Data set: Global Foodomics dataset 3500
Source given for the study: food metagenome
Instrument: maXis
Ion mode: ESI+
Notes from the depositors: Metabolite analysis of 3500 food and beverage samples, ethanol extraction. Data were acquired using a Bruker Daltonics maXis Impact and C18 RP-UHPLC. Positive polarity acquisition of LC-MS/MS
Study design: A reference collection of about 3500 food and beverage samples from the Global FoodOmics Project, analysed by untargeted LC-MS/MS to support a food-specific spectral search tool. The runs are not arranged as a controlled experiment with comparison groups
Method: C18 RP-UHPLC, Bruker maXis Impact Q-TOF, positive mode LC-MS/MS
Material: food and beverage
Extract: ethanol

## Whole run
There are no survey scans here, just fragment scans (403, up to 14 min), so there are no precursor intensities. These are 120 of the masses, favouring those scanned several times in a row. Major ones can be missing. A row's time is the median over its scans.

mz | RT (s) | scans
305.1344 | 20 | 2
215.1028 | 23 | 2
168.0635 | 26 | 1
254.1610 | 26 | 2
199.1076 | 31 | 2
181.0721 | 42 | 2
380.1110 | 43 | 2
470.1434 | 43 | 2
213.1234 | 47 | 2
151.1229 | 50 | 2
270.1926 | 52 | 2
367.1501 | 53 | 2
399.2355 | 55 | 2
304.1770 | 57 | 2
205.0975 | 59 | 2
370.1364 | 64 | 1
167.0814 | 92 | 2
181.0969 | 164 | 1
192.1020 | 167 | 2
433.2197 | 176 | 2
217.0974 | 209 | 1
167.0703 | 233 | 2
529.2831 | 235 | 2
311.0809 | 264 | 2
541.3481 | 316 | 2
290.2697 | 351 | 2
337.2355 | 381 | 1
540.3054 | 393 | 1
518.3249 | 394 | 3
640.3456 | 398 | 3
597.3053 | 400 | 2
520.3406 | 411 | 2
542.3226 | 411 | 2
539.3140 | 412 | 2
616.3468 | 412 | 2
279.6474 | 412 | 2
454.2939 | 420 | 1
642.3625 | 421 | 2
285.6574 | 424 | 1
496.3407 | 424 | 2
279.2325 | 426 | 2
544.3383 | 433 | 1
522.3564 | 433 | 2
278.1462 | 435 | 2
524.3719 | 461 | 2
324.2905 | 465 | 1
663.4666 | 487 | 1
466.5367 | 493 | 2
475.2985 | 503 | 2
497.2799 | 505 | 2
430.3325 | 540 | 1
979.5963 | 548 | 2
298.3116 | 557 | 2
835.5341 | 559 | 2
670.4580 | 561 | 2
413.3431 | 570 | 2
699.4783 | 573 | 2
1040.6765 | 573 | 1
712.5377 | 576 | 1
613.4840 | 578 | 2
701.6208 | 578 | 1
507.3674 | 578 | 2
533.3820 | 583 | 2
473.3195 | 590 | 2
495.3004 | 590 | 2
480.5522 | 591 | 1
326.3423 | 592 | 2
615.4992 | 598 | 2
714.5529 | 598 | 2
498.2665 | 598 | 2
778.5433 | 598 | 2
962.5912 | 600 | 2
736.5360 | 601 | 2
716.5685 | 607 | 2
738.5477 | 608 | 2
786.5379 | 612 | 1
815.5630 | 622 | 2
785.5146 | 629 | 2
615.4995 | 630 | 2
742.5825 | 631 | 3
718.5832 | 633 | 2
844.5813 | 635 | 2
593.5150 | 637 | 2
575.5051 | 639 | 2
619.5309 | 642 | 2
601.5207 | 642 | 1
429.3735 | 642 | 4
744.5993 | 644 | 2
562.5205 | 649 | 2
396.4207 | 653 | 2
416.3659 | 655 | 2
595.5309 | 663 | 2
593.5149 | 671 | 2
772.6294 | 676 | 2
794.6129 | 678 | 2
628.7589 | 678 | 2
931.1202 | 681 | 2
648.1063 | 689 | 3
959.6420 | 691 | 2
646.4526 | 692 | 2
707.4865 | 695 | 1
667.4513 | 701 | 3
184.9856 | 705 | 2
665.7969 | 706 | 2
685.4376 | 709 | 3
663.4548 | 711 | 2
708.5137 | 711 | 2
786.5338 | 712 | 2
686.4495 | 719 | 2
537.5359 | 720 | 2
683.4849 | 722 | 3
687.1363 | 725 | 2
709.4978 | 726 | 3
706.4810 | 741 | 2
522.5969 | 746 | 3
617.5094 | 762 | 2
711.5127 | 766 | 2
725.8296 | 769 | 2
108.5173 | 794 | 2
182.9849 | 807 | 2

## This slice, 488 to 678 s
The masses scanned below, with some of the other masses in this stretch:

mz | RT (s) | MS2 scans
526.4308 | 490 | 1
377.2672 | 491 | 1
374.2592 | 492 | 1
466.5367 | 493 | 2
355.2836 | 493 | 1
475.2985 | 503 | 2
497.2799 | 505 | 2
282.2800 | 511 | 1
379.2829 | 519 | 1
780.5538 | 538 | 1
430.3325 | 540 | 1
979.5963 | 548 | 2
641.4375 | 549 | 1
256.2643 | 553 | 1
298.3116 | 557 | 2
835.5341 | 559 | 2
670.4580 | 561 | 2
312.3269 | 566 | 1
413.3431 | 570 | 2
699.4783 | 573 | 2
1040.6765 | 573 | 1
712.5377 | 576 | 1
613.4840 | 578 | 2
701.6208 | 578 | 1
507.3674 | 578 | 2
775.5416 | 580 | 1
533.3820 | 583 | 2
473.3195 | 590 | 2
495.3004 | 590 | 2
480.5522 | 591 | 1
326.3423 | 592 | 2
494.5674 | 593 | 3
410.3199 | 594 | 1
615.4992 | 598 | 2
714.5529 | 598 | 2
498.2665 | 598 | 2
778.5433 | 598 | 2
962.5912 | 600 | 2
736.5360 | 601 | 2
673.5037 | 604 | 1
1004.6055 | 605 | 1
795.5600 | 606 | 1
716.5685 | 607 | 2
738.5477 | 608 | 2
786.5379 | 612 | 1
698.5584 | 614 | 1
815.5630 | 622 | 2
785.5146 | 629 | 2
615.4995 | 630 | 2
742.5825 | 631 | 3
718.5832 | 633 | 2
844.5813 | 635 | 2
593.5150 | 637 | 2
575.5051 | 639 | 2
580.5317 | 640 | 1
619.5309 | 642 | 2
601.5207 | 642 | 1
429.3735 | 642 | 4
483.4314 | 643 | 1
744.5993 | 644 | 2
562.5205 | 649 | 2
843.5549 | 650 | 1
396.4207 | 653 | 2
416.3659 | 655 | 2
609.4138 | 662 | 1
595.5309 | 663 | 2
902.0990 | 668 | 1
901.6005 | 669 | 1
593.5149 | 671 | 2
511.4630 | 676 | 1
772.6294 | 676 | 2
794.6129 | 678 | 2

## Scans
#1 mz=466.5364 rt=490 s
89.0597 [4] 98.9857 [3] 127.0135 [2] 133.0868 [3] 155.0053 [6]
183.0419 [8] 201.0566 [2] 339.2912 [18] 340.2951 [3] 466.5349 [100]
Tentative composition C32H68N+. This scan alone may not settle the call.

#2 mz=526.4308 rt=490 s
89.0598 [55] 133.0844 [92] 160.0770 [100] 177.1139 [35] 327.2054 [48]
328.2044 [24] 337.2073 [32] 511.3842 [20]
The ion is C27H60NO8+. This scan alone may not settle the call.

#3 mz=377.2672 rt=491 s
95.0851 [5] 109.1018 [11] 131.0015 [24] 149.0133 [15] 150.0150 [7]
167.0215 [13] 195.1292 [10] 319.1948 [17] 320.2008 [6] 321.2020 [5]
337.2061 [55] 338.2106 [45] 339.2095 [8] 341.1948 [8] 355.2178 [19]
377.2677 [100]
The ion is C21H38NaO4+. This ion alone may not settle the call. Much of the strong signal is not assigned to this ion.

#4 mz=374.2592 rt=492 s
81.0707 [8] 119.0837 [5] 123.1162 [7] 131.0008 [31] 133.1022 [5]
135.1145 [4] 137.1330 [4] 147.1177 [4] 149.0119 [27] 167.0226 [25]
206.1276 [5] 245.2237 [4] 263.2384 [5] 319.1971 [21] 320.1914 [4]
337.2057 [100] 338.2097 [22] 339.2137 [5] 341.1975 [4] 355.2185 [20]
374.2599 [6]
By mass alone: 123.1162 C9H15+, 81.0707 C6H9+. Formula: undetermined. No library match.

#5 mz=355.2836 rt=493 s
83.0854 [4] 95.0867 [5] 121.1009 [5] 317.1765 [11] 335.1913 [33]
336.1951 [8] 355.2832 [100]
Tentative composition C21H39O4+. This scan alone may not settle the call.

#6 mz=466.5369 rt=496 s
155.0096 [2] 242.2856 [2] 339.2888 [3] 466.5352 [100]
Tentative composition C32H68N+. This scan alone may not settle the call.

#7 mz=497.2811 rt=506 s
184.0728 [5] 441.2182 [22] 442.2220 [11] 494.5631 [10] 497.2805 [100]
Tentative composition C28H43NaO4P+. This ion alone may not settle the call. (p = 0.74).
Peak assignments: m/z 497.2805 C28H43NaO4P+ precursor; m/z 442.2220 C24H36NaO4P+•; m/z 441.2182 C24H35NaO4P+ loss of C4H8

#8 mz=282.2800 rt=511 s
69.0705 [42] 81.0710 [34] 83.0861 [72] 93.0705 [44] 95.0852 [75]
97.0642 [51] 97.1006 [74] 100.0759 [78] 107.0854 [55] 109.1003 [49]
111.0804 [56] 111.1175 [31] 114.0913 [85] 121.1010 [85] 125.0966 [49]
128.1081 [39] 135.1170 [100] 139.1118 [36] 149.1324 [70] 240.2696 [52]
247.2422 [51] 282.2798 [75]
A weak lead: FA 18:1 amide, C18H35NO, [M+H]+. (p = 0.50).
Peak assignments: m/z 282.2798 C18H36NO+ precursor; m/z 247.2422 C18H31+ loss of H2O + NH3; m/z 240.2696 C16H34N+ loss of C2H2O; m/z 149.1324 C11H17+; m/z 139.1118 C9H15O+; m/z 135.1170 C10H15+; m/z 125.0966 C8H13O+; m/z 121.1010 C9H13+; m/z 114.0913 C6H12NO+; m/z 111.1175 C8H15+; m/z 111.0804 C7H11O+; m/z 109.1003 C8H13+; m/z 107.0854 C8H11+; m/z 100.0759 C5H10NO+; m/z 97.1006 C7H13+; m/z 97.0642 C6H9O+; m/z 95.0852 C7H11+; m/z 93.0705 C7H9+; m/z 83.0861 C6H11+; m/z 69.0705 C5H9+

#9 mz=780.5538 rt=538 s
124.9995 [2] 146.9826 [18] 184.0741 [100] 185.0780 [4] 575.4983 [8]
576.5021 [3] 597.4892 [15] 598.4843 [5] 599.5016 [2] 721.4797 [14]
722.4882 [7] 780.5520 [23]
Tentative composition C42H80NNaO8P+. (p = 0.62). Likely class: Glycerophospholipids.
Peak assignments: m/z 780.5520 C42H80NNaO8P+ precursor; m/z 721.4797 C39H71NaO8P+ loss of C3H9N; m/z 597.4892 C39H65O4+; m/z 575.4983 C35H68NaO4+; m/z 146.9826 C2H5NaO4P+

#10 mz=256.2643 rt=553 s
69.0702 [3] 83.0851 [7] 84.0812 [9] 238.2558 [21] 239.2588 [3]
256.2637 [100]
Ion C16H34NO+, likely [M+H]+ of C16H33NO; structure open.

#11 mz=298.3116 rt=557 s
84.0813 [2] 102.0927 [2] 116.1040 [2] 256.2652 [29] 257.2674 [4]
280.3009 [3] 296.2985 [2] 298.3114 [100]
The ion is C19H40NO+. This scan alone may not settle the call.

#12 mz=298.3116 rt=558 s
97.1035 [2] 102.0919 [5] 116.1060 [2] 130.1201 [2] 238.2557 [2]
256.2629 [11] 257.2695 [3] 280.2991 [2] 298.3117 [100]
Ion C19H40NO+, likely [M+H]+ of C19H39NO; structure open. This scan alone may not settle the call. (p = 0.90).
Peak assignments: m/z 298.3117 C19H40NO+ precursor; m/z 280.2991 C19H38N+ loss of H2O; m/z 256.2629 C16H34NO+ loss of C3H6; m/z 116.1060 C6H14NO+; m/z 102.0919 C5H12NO+

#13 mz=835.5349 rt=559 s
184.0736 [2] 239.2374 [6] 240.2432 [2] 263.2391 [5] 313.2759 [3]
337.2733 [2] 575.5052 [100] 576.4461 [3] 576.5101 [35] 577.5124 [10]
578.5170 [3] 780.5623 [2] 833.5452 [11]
A weak lead: PI 34:2, C43H79O13P, [M+H]+. (p = 0.63).
Peak assignments: m/z 575.5052 C37H67O4+; m/z 239.2374 C16H31O+

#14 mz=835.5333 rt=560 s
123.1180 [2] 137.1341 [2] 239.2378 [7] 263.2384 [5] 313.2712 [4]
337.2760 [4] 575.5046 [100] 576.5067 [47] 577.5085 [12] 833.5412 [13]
A weak lead: PI 34:2, C43H79O13P, [M+H]+. (p = 0.63).
Peak assignments: m/z 575.5046 C37H67O4+; m/z 239.2378 C16H31O+

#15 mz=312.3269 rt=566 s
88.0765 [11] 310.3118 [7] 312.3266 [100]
Ion C20H42NO+, likely [M+H]+ of C20H41NO; structure open. (p = 0.82).
Ranked candidates for C20H41NO [M+H]+: 4-hexadecylmorpholine, CCCCCCCCCCCCCCCCN1CCOCC1 (0.34); other (0.66)
Peak assignments: m/z 312.3266 C20H42NO+ precursor; m/z 88.0765 C4H10NO+

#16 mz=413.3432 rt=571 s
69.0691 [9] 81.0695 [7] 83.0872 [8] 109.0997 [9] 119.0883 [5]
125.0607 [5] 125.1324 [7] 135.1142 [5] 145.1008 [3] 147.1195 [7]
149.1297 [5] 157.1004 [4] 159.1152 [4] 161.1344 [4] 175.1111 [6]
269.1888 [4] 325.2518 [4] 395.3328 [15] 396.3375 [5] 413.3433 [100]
Tentative composition C28H45O2+.

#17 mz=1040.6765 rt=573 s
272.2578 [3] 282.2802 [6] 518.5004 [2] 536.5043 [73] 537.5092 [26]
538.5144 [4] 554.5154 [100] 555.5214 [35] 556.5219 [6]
Tentative composition C52H98NO19+. Much of the strong signal is not assigned to this ion.

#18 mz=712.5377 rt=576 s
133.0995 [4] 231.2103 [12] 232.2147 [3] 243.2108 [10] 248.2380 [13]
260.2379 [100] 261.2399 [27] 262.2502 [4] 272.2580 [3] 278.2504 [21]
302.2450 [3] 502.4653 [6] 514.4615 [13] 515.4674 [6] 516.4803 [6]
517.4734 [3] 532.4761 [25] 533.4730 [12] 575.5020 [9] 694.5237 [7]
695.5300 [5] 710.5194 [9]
A weak lead: HexCer 34:3;O3, C40H73NO9, [M+H]+. (p = 0.59).
Peak assignments: m/z 694.5237 C40H72NO8+ loss of H2O; m/z 575.5020 C37H67O4+; m/z 533.4730 C38H61O+; m/z 514.4615 C34H60NO2+; m/z 260.2379 C18H30N+; m/z 248.2380 C17H30N+; m/z 243.2108 C18H27+; m/z 231.2103 C17H27+

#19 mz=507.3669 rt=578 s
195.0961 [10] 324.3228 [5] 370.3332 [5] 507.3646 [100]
The ion is C28H52NaO6+. This scan alone may not settle the call.

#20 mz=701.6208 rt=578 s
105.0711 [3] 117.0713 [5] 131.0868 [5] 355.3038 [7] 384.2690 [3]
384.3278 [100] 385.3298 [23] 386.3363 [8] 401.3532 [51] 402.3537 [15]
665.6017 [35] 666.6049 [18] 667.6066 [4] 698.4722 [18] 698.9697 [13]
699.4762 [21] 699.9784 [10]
Ion C44H81N2O4+, likely [M+H]+ of C44H80N2O4; structure open. This scan alone may not settle the call. (p = 0.71).
Ranked candidates for C44H80N2O4 [M+H]+: CCCCCCC(O)CCCCCCCCCCC(=O)NCc1cccc(CNC(=O)CCCCCCCCCCC(O)CCCCCC)c1 (0.23); CCCCCCCCCCCCCC(O)CCCC(=O)NCc1cccc(CNC(=O)CCCC(O)CCCCCCCCCCCCC)c1 (0.05); CCCCCCCC(O)CCCCCCCCCC(=O)NCc1cccc(CNC(=O)CCCCCCCCCC(O)CCCCCCC)c1 (0.03); other (0.69)
Peak assignments: m/z 666.6049 C44H78N2O2+•; m/z 401.3532 C26H45N2O+; m/z 384.3278 C26H42NO+

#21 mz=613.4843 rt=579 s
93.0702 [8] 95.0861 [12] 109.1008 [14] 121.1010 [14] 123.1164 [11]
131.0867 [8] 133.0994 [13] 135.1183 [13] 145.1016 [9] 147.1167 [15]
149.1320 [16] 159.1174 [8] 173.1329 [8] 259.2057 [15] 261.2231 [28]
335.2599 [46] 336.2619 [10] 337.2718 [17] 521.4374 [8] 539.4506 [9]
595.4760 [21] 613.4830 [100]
The ion is C39H65O5+.

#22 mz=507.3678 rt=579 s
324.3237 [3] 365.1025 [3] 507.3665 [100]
Tentative composition C28H52NaO6+. This scan alone may not settle the call.

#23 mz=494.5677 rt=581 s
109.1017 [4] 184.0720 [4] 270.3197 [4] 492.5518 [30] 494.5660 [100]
The ion is C34H72N+.

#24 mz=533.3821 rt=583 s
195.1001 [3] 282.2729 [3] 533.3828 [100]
Tentative composition C30H54NaO6+.
Peak assignments: m/z 533.3828 C30H54NaO6+ precursor; m/z 195.1001 C9H16NaO3+

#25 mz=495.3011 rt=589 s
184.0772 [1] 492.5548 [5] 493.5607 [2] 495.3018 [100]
The ion is C29H45NaO3P+. This ion alone may not settle the call.

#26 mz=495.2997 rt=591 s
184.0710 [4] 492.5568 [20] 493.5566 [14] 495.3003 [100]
Tentative composition C33H39N2O2+. This scan alone may not settle the call.

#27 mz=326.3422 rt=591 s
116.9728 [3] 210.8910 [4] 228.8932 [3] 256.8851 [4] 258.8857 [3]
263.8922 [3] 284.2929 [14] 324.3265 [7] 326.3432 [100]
The ion is C21H44NO+. This scan alone may not settle the call.

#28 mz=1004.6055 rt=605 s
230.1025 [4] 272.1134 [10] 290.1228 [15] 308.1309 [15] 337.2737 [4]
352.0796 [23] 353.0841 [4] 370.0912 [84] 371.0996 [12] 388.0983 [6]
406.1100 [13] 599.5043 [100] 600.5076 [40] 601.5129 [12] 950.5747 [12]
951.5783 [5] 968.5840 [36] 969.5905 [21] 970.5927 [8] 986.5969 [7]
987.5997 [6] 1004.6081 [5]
Losses from the precursor: 2 H2O to 968.5840, 3 H2O to 950.5747. Formula: undetermined. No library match.

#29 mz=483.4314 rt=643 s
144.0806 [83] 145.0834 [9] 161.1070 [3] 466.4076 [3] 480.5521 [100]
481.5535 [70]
The ion is C32H55N2O+. Much of the strong signal is not assigned to this ion.

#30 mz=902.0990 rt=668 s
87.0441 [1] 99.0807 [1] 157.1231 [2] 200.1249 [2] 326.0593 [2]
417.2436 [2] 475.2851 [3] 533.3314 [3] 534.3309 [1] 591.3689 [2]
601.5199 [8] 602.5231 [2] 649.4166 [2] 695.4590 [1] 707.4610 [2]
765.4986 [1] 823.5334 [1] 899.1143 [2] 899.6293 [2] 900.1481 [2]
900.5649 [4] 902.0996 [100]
By mass alone: 157.1231 C9H17O2+, 99.0807 C6H11O+, 87.0441 C4H7O2+. Formula: undetermined. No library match.

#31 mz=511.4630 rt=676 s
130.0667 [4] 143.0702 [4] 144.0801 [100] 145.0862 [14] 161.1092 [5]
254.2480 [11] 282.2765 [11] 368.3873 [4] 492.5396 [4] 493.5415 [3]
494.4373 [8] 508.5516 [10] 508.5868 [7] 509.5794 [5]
Likely tryptamine-C24:0, CCCCCCCCCCCCCCCCCCCCCCCC(=O)NCCc1c[nH]c2ccccc12 or a close isomer (C34H58N2O, [M+H]+). (p = 0.79). Likely class: Indoles and derivatives.
Peak assignments: m/z 494.4373 C34H56NO+ loss of NH3; m/z 254.2480 C16H32NO+; m/z 144.0801 C10H10N+

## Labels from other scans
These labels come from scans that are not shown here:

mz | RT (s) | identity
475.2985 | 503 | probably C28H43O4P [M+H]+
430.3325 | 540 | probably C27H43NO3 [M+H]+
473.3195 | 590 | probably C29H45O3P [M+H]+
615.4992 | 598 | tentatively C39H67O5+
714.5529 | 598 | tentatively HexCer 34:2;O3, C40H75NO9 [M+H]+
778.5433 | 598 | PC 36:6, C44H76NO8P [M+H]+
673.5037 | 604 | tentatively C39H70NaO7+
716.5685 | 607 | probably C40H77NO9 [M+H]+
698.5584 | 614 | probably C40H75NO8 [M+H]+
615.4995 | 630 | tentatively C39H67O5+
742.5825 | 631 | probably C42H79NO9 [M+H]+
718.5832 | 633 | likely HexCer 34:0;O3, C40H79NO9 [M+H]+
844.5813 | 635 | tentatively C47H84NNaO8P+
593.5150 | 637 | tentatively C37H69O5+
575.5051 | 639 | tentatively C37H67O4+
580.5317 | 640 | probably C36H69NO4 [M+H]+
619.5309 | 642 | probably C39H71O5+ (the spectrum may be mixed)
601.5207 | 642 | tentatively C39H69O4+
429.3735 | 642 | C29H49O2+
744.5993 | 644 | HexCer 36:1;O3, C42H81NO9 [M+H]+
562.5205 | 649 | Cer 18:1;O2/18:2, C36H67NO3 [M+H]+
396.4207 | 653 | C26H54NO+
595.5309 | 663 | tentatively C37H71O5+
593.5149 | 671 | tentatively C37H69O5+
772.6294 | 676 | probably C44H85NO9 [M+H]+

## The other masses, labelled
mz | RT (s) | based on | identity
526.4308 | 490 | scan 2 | probably C27H60NO8+
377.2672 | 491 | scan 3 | probably C21H38NaO4+ (the spectrum may be mixed)
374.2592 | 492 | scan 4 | not assigned
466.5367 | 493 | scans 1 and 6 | tentatively C32H68N+
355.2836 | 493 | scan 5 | tentatively C21H39O4+
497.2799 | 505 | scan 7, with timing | probably [M+Na]+ of the molecule that gives 475.2985 (C28H43O4P)
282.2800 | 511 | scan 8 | tentatively FA 18:1 amide, C18H35NO [M+H]+, usually a lab contaminant
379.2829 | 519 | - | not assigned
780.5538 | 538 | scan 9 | tentatively C42H80NNaO8P+
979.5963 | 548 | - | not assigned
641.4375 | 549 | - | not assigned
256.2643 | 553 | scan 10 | probably C16H33NO [M+H]+
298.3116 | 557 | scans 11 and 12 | probably C19H39NO [M+H]+
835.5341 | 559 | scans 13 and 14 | tentatively PI 34:2, C43H79O13P [M+H]+
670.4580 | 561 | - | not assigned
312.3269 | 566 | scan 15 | probably C20H41NO [M+H]+
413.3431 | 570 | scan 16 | tentatively C28H45O2+
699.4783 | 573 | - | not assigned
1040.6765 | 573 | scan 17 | tentatively C52H98NO19+ (the spectrum may be mixed)
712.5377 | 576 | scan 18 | tentatively HexCer 34:3;O3, C40H73NO9 [M+H]+
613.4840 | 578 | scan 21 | probably C39H65O5+
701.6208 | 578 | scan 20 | probably C44H80N2O4 [M+H]+
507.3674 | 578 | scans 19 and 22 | probably C28H52NaO6+
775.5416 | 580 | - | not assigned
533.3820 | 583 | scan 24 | tentatively C30H54NaO6+
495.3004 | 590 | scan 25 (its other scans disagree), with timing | probably [M+Na]+ of the molecule that gives 473.3195 (C29H45O3P)
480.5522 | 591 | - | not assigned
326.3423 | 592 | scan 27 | probably C21H44NO+
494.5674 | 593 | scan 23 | probably C34H72N+
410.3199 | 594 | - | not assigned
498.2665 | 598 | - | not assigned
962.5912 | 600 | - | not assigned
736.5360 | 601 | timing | probably [M+Na]+ of the molecule that gives 714.5529 (tentatively HexCer 34:2;O3)
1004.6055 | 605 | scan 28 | not assigned
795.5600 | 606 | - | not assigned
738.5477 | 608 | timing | probably [M+Na]+ of the molecule that gives 716.5685 (C40H77NO9)
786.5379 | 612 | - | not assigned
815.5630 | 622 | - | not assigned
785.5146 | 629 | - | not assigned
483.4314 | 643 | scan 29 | probably C32H55N2O+ (the spectrum may be mixed)
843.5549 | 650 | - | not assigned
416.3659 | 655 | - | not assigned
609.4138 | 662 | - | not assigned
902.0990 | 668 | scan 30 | not assigned
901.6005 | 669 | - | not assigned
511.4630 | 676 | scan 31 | likely tryptamine-C24:0 or an isomer, C34H58N2O [M+H]+
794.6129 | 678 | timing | probably [M+Na]+ of the molecule that gives 772.6294 (C44H85NO9)

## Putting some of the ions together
- At 503 s, 2 masses probably come from one molecule, C28H43O4P: 475.2985 [M+H]+ and 497.2799 [M+Na]+.
- At 590 s, 2 masses probably come from one molecule, C29H45O3P: 473.3195 [M+H]+ and 495.3004 [M+Na]+.
- At 598 s, 2 masses probably come from one molecule, tentatively HexCer 34:2;O3 (C40H75NO9): 714.5529 [M+H]+ and 736.5360 [M+Na]+.
- At 607 s, 2 masses probably come from one molecule, C40H77NO9: 716.5685 [M+H]+ and 738.5477 [M+Na]+.
- At 676 s, 2 masses probably come from one molecule, C44H85NO9: 772.6294 [M+H]+ and 794.6129 [M+Na]+.